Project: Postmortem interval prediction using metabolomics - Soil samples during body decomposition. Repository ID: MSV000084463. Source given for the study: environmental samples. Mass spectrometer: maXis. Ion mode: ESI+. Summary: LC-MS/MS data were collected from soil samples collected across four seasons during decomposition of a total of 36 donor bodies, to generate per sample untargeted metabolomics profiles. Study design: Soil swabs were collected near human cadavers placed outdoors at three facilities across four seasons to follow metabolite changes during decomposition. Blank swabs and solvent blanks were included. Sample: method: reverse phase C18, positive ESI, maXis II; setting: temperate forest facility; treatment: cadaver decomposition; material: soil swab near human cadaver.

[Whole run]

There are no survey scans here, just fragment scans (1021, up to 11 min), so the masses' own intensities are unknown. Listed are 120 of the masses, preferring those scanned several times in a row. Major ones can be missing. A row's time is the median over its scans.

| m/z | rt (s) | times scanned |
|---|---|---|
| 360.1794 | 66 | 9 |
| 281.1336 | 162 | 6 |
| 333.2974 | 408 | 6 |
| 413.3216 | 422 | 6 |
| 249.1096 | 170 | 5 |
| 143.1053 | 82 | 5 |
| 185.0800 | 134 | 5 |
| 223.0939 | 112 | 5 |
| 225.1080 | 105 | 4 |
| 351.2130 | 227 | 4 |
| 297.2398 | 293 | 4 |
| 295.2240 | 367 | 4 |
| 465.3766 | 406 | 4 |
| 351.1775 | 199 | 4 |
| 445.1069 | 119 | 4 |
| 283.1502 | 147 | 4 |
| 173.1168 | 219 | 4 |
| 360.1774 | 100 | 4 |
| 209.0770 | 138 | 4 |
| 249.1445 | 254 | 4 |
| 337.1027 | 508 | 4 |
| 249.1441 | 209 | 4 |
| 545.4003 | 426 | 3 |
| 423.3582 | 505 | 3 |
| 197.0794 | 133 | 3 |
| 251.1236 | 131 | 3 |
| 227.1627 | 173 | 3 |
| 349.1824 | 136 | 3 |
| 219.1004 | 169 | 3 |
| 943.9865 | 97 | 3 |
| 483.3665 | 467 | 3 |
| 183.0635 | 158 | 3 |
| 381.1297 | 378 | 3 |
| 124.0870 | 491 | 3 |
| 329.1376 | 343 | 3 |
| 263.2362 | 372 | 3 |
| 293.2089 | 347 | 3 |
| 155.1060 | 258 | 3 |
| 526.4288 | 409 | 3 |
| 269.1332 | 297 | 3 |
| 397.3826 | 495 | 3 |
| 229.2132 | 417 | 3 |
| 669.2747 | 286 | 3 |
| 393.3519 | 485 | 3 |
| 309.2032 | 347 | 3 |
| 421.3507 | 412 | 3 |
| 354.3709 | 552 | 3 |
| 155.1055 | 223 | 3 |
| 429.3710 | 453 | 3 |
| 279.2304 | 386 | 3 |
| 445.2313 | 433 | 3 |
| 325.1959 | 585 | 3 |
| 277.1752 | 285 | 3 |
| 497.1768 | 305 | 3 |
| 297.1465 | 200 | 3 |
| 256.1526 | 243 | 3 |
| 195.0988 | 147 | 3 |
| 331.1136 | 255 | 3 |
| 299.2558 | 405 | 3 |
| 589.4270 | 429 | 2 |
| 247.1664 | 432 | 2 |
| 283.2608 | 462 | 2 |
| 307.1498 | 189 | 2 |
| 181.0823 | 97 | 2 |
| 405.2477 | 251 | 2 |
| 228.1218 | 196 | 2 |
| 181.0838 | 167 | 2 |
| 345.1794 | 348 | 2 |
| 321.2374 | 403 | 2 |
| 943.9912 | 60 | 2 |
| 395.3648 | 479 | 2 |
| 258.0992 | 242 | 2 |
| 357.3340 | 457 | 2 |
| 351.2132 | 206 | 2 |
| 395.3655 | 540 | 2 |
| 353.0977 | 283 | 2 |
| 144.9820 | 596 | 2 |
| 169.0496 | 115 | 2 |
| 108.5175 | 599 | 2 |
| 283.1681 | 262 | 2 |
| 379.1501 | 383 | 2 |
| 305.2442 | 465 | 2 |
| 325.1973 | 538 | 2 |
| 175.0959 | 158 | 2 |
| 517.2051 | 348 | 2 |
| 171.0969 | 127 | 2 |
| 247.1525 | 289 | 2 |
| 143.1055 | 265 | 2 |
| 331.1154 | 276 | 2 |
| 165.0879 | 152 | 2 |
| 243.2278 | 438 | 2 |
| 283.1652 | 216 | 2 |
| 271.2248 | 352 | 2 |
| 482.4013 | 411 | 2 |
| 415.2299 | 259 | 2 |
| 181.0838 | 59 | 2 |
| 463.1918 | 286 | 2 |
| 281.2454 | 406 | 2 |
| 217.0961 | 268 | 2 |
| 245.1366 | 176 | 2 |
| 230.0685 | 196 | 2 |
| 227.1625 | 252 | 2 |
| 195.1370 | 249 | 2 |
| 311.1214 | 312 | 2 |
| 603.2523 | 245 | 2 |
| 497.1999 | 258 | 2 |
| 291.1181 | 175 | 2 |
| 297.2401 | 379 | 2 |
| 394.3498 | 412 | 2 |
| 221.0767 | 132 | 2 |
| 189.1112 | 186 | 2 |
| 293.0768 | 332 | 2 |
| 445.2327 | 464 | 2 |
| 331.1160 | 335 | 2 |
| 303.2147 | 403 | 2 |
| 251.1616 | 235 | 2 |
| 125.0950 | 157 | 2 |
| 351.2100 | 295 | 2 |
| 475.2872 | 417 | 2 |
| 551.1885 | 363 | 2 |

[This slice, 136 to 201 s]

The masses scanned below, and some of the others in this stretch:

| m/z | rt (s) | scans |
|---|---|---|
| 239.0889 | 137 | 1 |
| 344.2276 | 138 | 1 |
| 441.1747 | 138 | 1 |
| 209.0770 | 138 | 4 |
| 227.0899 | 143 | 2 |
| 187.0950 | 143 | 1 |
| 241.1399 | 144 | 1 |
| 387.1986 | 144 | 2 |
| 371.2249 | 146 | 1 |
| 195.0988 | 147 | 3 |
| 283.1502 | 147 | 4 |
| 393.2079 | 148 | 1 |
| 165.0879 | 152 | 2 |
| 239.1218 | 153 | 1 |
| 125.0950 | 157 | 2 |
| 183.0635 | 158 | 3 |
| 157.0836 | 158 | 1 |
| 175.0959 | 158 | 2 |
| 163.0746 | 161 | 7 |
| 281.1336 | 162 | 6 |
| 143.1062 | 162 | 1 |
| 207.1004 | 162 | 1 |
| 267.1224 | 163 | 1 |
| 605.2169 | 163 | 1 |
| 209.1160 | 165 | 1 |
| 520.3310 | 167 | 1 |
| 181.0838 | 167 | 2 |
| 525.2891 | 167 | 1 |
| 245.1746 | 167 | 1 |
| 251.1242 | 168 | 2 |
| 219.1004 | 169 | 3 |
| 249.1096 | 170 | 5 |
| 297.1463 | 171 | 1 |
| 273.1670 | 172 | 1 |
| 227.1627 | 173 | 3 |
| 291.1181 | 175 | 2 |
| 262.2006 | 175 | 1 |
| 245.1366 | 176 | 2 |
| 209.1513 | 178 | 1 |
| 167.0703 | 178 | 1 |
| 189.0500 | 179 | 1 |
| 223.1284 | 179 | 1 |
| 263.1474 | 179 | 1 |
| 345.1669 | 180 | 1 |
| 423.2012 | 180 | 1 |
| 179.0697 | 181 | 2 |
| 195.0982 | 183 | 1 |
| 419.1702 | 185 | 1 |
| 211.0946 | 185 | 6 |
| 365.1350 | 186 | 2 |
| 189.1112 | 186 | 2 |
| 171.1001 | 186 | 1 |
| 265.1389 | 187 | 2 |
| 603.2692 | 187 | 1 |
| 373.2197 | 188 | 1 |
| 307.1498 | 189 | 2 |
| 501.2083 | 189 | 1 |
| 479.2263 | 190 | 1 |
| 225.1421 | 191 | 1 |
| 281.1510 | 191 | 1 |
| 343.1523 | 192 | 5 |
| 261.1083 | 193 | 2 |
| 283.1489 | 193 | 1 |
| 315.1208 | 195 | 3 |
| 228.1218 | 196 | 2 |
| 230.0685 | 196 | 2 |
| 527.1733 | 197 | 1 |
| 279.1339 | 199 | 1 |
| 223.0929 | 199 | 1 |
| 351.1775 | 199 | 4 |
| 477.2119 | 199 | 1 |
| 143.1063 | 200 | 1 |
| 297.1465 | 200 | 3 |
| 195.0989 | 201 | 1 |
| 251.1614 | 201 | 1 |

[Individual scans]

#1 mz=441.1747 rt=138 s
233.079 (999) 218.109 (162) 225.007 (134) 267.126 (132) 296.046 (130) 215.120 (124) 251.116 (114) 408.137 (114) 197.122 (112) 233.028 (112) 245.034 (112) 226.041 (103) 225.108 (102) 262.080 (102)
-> Formula candidates: C22H25N4O6+, score 0.08.

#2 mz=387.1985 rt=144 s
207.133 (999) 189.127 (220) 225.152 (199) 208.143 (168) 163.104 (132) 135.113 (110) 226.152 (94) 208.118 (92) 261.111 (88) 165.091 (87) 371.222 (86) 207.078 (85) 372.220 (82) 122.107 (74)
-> Best ion formula, uncertain: C19H31O8+. Much of the strong signal is not assigned to this ion.

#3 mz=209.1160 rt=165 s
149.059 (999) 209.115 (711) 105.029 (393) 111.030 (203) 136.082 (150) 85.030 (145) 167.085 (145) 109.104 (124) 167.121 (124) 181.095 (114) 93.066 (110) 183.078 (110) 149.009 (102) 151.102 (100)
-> Best ion formula, uncertain: C12H17O3+. A better scan would help confirm this.

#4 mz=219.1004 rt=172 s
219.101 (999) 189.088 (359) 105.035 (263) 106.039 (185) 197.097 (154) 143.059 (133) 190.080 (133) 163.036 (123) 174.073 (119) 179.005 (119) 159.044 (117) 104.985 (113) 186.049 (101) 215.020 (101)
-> Best ion formula, uncertain: C13H15O3+. A better scan would help confirm this.

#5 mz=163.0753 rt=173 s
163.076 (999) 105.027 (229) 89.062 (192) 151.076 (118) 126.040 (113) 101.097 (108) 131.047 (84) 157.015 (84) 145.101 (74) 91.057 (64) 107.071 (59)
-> Best ion formula, uncertain: C10H11O2+. A better scan would help confirm this.

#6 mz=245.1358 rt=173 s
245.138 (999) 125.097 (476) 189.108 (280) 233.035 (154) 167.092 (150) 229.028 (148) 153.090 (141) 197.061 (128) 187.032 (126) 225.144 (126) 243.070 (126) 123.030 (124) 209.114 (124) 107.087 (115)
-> Ion formula C12H21O5+; adduct and structure open. A better scan would help confirm this.

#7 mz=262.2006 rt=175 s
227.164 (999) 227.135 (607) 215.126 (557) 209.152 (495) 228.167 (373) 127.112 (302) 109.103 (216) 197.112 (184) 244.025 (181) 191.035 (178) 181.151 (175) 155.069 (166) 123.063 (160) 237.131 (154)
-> Best ion formula, uncertain: C13H28NO4+.

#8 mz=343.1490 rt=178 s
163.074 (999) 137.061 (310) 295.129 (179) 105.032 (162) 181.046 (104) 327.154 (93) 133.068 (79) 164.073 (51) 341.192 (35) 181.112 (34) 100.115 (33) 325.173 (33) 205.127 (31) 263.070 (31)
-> [M+H]+ of C20H22O5; best candidate, uncertain: Di(propylene glycol) dibenzoate, CC(COCC(C)OC(=O)c1ccccc1)OC(=O)c1ccccc1. A better scan would help confirm this. (p = 0.53).
Possible structures for C20H22O5 [M+H]+ (probability): 53% Di(propylene glycol) dibenzoate, CC(COCC(C)OC(=O)c1ccccc1)OC(=O)c1ccccc1 | 7% 2-(2-benzoyloxypropoxy)propyl benzoate, CC(COC(=O)c1ccccc1)OCC(C)OC(=O)c1ccccc1 | 5% 3-(3-benzoyloxypropoxy)propyl benzoate, O=C(OCCCOCCCOC(=O)c1ccccc1)c1ccccc1 | 35% none of these
Peak formulas, by exact mass: 105.032 C7H5O+ | 137.061 C8H9O2+ | 163.074 C10H11O2+ | 295.129 C19H19O3+ (CH4O2 lost)

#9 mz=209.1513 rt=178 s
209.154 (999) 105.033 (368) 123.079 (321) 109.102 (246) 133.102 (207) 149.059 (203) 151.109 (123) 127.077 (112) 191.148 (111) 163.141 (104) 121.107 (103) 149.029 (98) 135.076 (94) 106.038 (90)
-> Ion formula C13H21O2+; adduct and structure open. A better scan would help confirm this. (p = 0.96).
Possible structures for C13H20O2 [M+H]+ (probability): 42% CC(=O)C=CC12OC1(C)CCCC2(C)C | 6% CC(=O)CC1OC2CC=C(C)C1C2(C)C | 4% 6-methyl-5-(4-methylfuran-2-yl)heptan-2-one, CC(=O)CCC(c1cc(C)co1)C(C)C | 48% none of these
Peak formulas, by exact mass: 105.033 C7H5O+ | 109.102 C8H13+ | 123.079 C8H11O+ (C5H10O lost) | 127.077 C7H11O2+ (C6H10 lost) | 133.102 C10H13+ (C3H8O2 lost) | 209.154 precursor

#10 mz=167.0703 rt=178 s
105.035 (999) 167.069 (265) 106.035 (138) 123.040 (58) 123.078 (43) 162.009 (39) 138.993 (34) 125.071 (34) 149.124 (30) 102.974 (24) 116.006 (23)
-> [M+H]+ of C9H10O3; best candidate, uncertain: 2-Hydroxyethyl benzoate, O=C(OCCO)c1ccccc1. A better scan would help confirm this. (p = 0.58).
Possible structures for C9H10O3 [M+H]+ (probability): 58% 2-Hydroxyethyl benzoate, O=C(OCCO)c1ccccc1 | 3% 2-phenyl-1,3-dioxolan-2-ol, OC1(c2ccccc2)OCCO1 | 39% none of these
Peak formulas, by exact mass: 105.035 C7H5O+ (C2H6O2 lost) | 167.069 precursor

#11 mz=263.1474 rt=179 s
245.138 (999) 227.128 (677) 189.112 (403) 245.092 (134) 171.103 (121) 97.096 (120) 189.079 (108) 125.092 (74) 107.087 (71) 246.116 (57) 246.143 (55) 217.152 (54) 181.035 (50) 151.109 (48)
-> Likely formula C12H22O6 ([M+H]+, ion C12H23O6+). A better scan would help confirm this. (p = 0.71).
Peak formulas, by exact mass: 107.087 C8H11+ | 171.103 C9H15O3+ (C3H8O3 lost) | 189.112 C9H17O4+ (C3H6O2 lost) | 227.128 C12H19O4+ (2 H2O lost) | 245.138 C12H21O5+ (H2O lost)

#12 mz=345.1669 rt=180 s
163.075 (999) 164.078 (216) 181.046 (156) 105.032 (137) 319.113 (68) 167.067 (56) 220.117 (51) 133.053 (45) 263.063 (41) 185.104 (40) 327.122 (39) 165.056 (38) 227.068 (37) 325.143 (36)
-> Likely formula C20H24O5 ([M+H]+, ion C20H25O5+). A better scan would help confirm this. (p = 0.84).
Peak formulas, by exact mass: 105.032 C7H5O+ | 163.075 C10H11O2+

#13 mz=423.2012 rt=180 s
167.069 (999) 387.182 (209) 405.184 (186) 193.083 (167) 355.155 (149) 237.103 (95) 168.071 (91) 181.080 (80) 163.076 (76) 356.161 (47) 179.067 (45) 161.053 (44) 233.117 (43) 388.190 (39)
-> [M+H]+ of C22H30O8; best candidate, uncertain: 5,5'-Dimethoxysecoisolariciresinol, COc1cc(CC(CO)C(CO)Cc2cc(OC)c(O)c(OC)c2)cc(OC)c1O. (p = 0.55). Likely class: Dibenzylbutane lignans.
Possible structures for C22H30O8 [M+H]+ (probability): 55% 5,5'-Dimethoxysecoisolariciresinol, COc1cc(CC(CO)C(CO)Cc2cc(OC)c(O)c(OC)c2)cc(OC)c1O | 45% none of these
Peak formulas, by exact mass: 163.076 C10H11O2+ | 167.069 C9H11O3+ | 233.117 C14H17O3+ | 355.155 C21H23O5+ | 387.182 C22H27O6+ (2 H2O lost)

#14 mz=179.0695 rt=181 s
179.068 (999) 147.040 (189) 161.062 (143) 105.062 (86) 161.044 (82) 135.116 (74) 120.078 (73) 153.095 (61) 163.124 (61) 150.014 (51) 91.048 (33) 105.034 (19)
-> Ion formula C10H11O3+; adduct and structure open. A better scan would help confirm this.

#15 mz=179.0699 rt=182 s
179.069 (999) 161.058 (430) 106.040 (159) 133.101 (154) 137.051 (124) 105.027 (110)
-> Likely formula C10H10O3 ([M+H]+, ion C10H11O3+). (p = 0.91).
Possible structures for C10H10O3 [M+H]+ (probability): 16% 3-Methoxycinnamic acid, COc1cccc(C=CC(=O)O)c1 | 7% 7,7-dimethyl-7aH-1-benzofuran-2,4-dione, CC1(C)C=CC(=O)C2=CC(=O)OC21 | 77% none of these
Peak formulas, by exact mass: 161.058 C10H9O2+ (H2O lost) | 179.069 precursor

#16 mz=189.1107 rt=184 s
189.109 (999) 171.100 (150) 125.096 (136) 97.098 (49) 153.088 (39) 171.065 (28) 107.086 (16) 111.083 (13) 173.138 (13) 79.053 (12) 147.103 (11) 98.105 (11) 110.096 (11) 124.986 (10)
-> Neutral losses: H2O to 171.100, CH2O2 + H2O to 125.096.

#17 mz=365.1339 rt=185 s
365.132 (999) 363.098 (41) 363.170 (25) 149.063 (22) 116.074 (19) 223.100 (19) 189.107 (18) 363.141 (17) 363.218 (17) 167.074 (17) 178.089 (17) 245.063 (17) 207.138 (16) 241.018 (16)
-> Ion formula C20H22NaO5+; adduct and structure open. Another ion of the same compound would help confirm this.

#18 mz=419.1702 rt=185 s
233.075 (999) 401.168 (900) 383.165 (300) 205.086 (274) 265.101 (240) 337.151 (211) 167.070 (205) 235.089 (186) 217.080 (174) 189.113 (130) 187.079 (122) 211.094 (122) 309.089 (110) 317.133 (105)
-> Ion formula C22H27O8+; adduct and structure open. A better scan would help confirm this. Much of the strong signal is not assigned to this ion.

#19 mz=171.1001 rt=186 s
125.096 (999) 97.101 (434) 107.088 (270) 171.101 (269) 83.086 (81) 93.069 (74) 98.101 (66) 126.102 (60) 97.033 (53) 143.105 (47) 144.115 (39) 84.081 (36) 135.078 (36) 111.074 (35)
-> Ion formula C9H15O3+; adduct and structure open. (p = 0.98).
Peak formulas, by exact mass: 83.086 C6H11+ (C3H4O3 lost) | 93.069 C7H9+ (C2H6O3 lost) | 97.101 C7H13+ (C2H2O3 lost) | 125.096 C8H13O+ (CH2O2 lost) | 143.105 C8H15O2+ (CO lost) | 171.101 precursor

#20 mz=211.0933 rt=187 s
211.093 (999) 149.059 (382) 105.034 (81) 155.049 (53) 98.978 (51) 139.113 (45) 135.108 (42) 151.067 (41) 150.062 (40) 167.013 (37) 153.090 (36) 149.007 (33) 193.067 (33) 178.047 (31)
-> Best ion formula, uncertain: C9H16NaO4+.

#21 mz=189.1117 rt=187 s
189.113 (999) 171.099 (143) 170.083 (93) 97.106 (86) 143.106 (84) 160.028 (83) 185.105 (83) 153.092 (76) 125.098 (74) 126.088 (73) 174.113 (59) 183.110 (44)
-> Likely formula C9H16O4 ([M+H]+, ion C9H17O4+).

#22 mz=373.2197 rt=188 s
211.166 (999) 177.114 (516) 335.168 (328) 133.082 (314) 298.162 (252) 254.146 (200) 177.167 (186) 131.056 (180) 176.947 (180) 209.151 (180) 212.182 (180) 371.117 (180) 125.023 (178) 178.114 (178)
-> Ion formula C19H33O7+; adduct and structure open. A better scan would help confirm this. Much of the strong signal is not assigned to this ion.

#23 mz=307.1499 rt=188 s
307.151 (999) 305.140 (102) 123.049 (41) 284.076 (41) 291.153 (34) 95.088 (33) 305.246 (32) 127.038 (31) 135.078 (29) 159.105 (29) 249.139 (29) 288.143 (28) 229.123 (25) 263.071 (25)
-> Best ion formula, uncertain: C15H24NaO5+. Another ion of the same compound would help confirm this.

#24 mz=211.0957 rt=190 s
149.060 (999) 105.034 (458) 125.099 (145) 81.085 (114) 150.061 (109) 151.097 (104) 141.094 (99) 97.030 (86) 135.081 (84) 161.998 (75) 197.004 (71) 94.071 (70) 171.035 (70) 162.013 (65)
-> Likely formula C11H14O4 ([M+H]+, ion C11H15O4+). (p = 0.86).
Possible structures for C11H14O4 [M+H]+ (probability): 46% 2-(2-Hydroxyethoxy)ethyl benzoate, O=C(OCCOCCO)c1ccccc1 | 25% 2-(methoxymethoxy)ethyl benzoate, COCOCCOC(=O)c1ccccc1 | 29% none of these
Peak formulas, by exact mass: 97.030 C5H5O2+ | 105.034 C7H5O+ | 135.081 C9H11O+ (C2H4O3 lost) | 149.060 C9H9O2+ (C2H6O2 lost)

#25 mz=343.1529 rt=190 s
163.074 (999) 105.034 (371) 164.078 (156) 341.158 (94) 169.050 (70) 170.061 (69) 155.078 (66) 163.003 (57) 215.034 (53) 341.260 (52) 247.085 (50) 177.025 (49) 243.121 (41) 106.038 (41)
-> [M+H]+ of C20H22O5; best candidate, uncertain: Di(propylene glycol) dibenzoate, CC(COCC(C)OC(=O)c1ccccc1)OC(=O)c1ccccc1. (p = 0.52). Likely class: Benzene and substituted derivatives.
Possible structures for C20H22O5 [M+H]+ (probability): 52% Di(propylene glycol) dibenzoate, CC(COCC(C)OC(=O)c1ccccc1)OC(=O)c1ccccc1 | 8% 3-(3-benzoyloxypropoxy)propyl benzoate, O=C(OCCCOCCCOC(=O)c1ccccc1)c1ccccc1 | 8% 2-(2-benzoyloxypropoxy)propyl benzoate, CC(COC(=O)c1ccccc1)OCC(C)OC(=O)c1ccccc1 | 32% none of these
Peak formulas, by exact mass: 105.034 C7H5O+ | 163.074 C10H11O2+ | 169.050 C8H9O4+ | 215.034 C12H7O4+ | 243.121 C12H19O5+

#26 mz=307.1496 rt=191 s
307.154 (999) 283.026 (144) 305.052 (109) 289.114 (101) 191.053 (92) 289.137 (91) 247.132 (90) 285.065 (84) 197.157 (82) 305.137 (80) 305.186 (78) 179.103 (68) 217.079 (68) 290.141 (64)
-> Best ion formula, uncertain: C15H24NaO5+. Another ion of the same compound would help confirm this.

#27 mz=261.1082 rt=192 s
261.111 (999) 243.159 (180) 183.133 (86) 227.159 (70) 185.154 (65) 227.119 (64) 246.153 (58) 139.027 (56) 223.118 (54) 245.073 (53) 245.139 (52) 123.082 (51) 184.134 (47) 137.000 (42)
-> Ion formula C13H18NaO4+; adduct and structure open. Another ion of the same compound would help confirm this.

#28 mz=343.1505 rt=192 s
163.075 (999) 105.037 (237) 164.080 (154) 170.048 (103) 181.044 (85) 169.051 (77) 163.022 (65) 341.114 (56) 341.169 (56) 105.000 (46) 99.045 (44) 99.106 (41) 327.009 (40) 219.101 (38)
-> [M+H]+ of C20H22O5; best candidate, uncertain: Di(propylene glycol) dibenzoate, CC(COCC(C)OC(=O)c1ccccc1)OC(=O)c1ccccc1. (p = 0.58).
Possible structures for C20H22O5 [M+H]+ (probability): 58% Di(propylene glycol) dibenzoate, CC(COCC(C)OC(=O)c1ccccc1)OC(=O)c1ccccc1 | 7% 2-(2-benzoyloxypropoxy)propyl benzoate, CC(COC(=O)c1ccccc1)OCC(C)OC(=O)c1ccccc1 | 6% 3-(3-benzoyloxypropoxy)propyl benzoate, O=C(OCCCOCCCOC(=O)c1ccccc1)c1ccccc1 | 29% none of these
Peak formulas, by exact mass: 99.045 C5H7O2+ | 163.075 C10H11O2+

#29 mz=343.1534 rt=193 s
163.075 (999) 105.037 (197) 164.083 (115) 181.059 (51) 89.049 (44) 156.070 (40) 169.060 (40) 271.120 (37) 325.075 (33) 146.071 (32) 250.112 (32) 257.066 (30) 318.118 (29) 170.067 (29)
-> Likely Di(propylene glycol) dibenzoate, CC(COCC(C)OC(=O)c1ccccc1)OC(=O)c1ccccc1 (C20H22O5, [M+H]+). A better scan would help confirm this. (p = 0.75).
Possible structures for C20H22O5 [M+H]+ (probability): 75% Di(propylene glycol) dibenzoate, CC(COCC(C)OC(=O)c1ccccc1)OC(=O)c1ccccc1 | 5% 2-(2-benzoyloxypropoxy)propyl benzoate, CC(COC(=O)c1ccccc1)OCC(C)OC(=O)c1ccccc1 | 20% none of these
Peak formulas, by exact mass: 163.075 C10H11O2+

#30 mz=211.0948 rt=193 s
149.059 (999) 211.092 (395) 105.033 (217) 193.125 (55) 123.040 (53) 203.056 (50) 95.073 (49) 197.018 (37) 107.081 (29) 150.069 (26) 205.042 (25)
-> Likely 2-(2-Hydroxyethoxy)ethyl benzoate, O=C(OCCOCCO)c1ccccc1 (C11H14O4, [M+H]+). (p = 0.73). Likely class: Benzene and substituted derivatives.
Possible structures for C11H14O4 [M+H]+ (probability): 73% 2-(2-Hydroxyethoxy)ethyl benzoate, O=C(OCCOCCO)c1ccccc1 | 27% none of these
Peak formulas, by exact mass: 105.033 C7H5O+ benzoyl | 149.059 C9H9O2+ (C2H6O2 lost)

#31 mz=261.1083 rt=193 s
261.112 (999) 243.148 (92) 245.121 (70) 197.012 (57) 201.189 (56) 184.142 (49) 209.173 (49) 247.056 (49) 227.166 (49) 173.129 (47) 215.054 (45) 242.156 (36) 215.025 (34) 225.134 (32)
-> Best ion formula, uncertain: C13H18NaO4+. Another ion of the same compound would help confirm this.

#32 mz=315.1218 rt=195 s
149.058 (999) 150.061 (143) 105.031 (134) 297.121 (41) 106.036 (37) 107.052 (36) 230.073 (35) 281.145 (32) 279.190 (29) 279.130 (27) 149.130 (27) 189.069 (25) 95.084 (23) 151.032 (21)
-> Likely Diethylene glycol dibenzoate, O=C(OCCOCCOC(=O)c1ccccc1)c1ccccc1 (C18H18O5, [M+H]+). A better scan would help confirm this. (p = 0.84).
Possible structures for C18H18O5 [M+H]+ (probability): 84% Diethylene glycol dibenzoate, O=C(OCCOCCOC(=O)c1ccccc1)c1ccccc1 | 16% none of these
Peak formulas, by exact mass: 149.058 C9H9O2+

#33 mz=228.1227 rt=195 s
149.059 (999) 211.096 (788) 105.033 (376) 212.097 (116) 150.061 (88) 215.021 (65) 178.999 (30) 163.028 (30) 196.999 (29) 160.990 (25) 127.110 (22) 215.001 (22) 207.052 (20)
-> Likely 2-(2-Hydroxyethoxy)ethyl benzoate, O=C(OCCOCCO)c1ccccc1 (C11H14O4, [M+NH4]+). (p = 0.79). Likely class: Benzene and substituted derivatives.
Possible structures for C11H14O4 [M+NH4]+ (probability): 79% 2-(2-Hydroxyethoxy)ethyl benzoate, O=C(OCCOCCO)c1ccccc1 | 21% none of these
Peak formulas, by exact mass: 105.033 C7H5O+ benzoyl | 149.059 C9H9O2+ | 211.096 C11H15O4+ (NH3 lost)

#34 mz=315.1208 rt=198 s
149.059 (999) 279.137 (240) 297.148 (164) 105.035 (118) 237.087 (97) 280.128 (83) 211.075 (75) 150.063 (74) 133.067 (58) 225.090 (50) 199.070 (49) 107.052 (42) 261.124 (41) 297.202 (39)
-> Likely Diethylene glycol dibenzoate, O=C(OCCOCCOC(=O)c1ccccc1)c1ccccc1 (C18H18O5, [M+H]+). A better scan would help confirm this. (p = 0.82).
Possible structures for C18H18O5 [M+H]+ (probability): 82% Diethylene glycol dibenzoate, O=C(OCCOCCOC(=O)c1ccccc1)c1ccccc1 | 18% none of these
Peak formulas, by exact mass: 105.035 C7H5O+ benzoyl | 149.059 C9H9O2+ | 211.075 C14H11O2+ | 225.090 C15H13O2+ (C3H6O3 lost)

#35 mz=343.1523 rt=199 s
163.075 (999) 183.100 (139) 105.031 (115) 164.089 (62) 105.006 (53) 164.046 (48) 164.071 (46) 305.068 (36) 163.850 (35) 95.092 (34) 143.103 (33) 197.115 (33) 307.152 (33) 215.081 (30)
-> [M+H]+ of C20H22O5; best candidate, uncertain: Di(propylene glycol) dibenzoate, CC(COCC(C)OC(=O)c1ccccc1)OC(=O)c1ccccc1. (p = 0.60).
Possible structures for C20H22O5 [M+H]+ (probability): 60% Di(propylene glycol) dibenzoate, CC(COCC(C)OC(=O)c1ccccc1)OC(=O)c1ccccc1 | 9% 2-(2-benzoyloxypropoxy)propyl benzoate, CC(COC(=O)c1ccccc1)OCC(C)OC(=O)c1ccccc1 | 4% 3-(2-benzoyloxypropoxy)propyl benzoate, CC(COCCCOC(=O)c1ccccc1)OC(=O)c1ccccc1 | 27% none of these
Peak formulas, by exact mass: 163.075 C10H11O2+ | 183.100 C10H15O3+

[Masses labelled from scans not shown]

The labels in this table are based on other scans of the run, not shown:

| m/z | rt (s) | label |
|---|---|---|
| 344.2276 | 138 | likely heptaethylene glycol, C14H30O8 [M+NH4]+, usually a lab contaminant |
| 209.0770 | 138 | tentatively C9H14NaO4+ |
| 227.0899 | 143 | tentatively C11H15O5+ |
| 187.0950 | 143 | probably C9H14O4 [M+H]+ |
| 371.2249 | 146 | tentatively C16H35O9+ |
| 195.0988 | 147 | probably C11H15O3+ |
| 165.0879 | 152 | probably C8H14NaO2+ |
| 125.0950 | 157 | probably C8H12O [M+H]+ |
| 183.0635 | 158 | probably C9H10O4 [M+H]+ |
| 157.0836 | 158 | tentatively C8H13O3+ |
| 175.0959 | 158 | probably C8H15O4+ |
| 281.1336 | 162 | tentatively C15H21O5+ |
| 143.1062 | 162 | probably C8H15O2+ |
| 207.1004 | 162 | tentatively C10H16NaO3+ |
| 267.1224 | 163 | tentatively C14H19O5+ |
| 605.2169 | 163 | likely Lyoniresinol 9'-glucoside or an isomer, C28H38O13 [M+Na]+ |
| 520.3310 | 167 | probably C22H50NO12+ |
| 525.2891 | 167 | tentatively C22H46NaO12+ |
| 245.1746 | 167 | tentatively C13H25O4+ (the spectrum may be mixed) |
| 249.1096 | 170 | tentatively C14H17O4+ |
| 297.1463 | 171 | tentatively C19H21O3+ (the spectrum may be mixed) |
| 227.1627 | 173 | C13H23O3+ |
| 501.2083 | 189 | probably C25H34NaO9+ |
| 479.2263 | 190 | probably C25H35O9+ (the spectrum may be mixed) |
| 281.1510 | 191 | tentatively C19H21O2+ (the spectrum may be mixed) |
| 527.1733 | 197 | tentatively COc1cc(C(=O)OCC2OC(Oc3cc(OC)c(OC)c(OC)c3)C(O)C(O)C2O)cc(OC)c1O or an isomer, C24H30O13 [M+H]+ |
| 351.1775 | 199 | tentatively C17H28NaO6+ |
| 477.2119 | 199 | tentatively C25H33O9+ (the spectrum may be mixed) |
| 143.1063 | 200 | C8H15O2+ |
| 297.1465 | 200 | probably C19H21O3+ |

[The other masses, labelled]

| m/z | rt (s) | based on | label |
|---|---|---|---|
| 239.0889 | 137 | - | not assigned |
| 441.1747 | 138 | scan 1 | not assigned |
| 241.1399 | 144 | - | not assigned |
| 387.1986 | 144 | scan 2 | tentatively C19H31O8+ (the spectrum may be mixed) |
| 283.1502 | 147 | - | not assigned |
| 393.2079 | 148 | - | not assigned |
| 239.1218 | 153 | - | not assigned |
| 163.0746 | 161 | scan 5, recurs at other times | tentatively C10H11O2+ (perhaps background, or a peak's tail) |
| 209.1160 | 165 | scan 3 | tentatively C12H17O3+ |
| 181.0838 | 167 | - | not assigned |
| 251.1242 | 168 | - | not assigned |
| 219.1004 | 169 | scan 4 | tentatively C13H15O3+ |
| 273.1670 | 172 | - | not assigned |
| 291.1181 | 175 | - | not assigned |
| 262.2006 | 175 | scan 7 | tentatively C13H28NO4+ |
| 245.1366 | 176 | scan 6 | probably C12H21O5+ |
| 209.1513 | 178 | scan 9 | probably C13H21O2+ |
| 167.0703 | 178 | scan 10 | tentatively 2-Hydroxyethyl benzoate, C9H10O3 [M+H]+, usually a lab contaminant |
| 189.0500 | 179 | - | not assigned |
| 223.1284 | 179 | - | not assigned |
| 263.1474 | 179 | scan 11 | probably C12H22O6 [M+H]+ |
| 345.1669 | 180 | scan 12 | probably C20H24O5 [M+H]+ |
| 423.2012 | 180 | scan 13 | tentatively 5,5'-Dimethoxysecoisolariciresinol, C22H30O8 [M+H]+ |
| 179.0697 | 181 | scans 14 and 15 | probably C10H10O3 [M+H]+ |
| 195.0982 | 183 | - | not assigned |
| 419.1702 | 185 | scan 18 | probably C22H27O8+ (the spectrum may be mixed) |
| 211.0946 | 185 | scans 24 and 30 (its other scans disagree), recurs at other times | likely 2-(2-Hydroxyethoxy)ethyl benzoate, C11H14O4 [M+H]+, usually a lab contaminant (perhaps background, or a peak's tail) |
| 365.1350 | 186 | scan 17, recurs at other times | probably C20H22NaO5+ (perhaps background, or a peak's tail) |
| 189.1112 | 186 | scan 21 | probably C9H16O4 [M+H]+ |
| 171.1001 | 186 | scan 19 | C9H15O3+ |
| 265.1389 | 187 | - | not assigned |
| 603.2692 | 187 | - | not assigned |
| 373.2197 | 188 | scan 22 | probably C19H33O7+ (the spectrum may be mixed) |
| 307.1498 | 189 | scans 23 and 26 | tentatively C15H24NaO5+ |
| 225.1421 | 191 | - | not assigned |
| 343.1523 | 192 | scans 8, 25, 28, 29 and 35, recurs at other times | likely Di(propylene glycol) dibenzoate, C20H22O5 [M+H]+, usually a lab contaminant (perhaps background, or a peak's tail) |
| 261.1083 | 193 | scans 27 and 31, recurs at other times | probably C13H18NaO4+ (perhaps background, or a peak's tail) |
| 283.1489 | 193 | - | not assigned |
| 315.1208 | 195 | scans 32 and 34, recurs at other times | likely Diethylene glycol dibenzoate, C18H18O5 [M+H]+, usually a lab contaminant (perhaps background, or a peak's tail) |
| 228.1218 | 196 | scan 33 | likely 2-(2-Hydroxyethoxy)ethyl benzoate, C11H14O4 [M+NH4]+, usually a lab contaminant |
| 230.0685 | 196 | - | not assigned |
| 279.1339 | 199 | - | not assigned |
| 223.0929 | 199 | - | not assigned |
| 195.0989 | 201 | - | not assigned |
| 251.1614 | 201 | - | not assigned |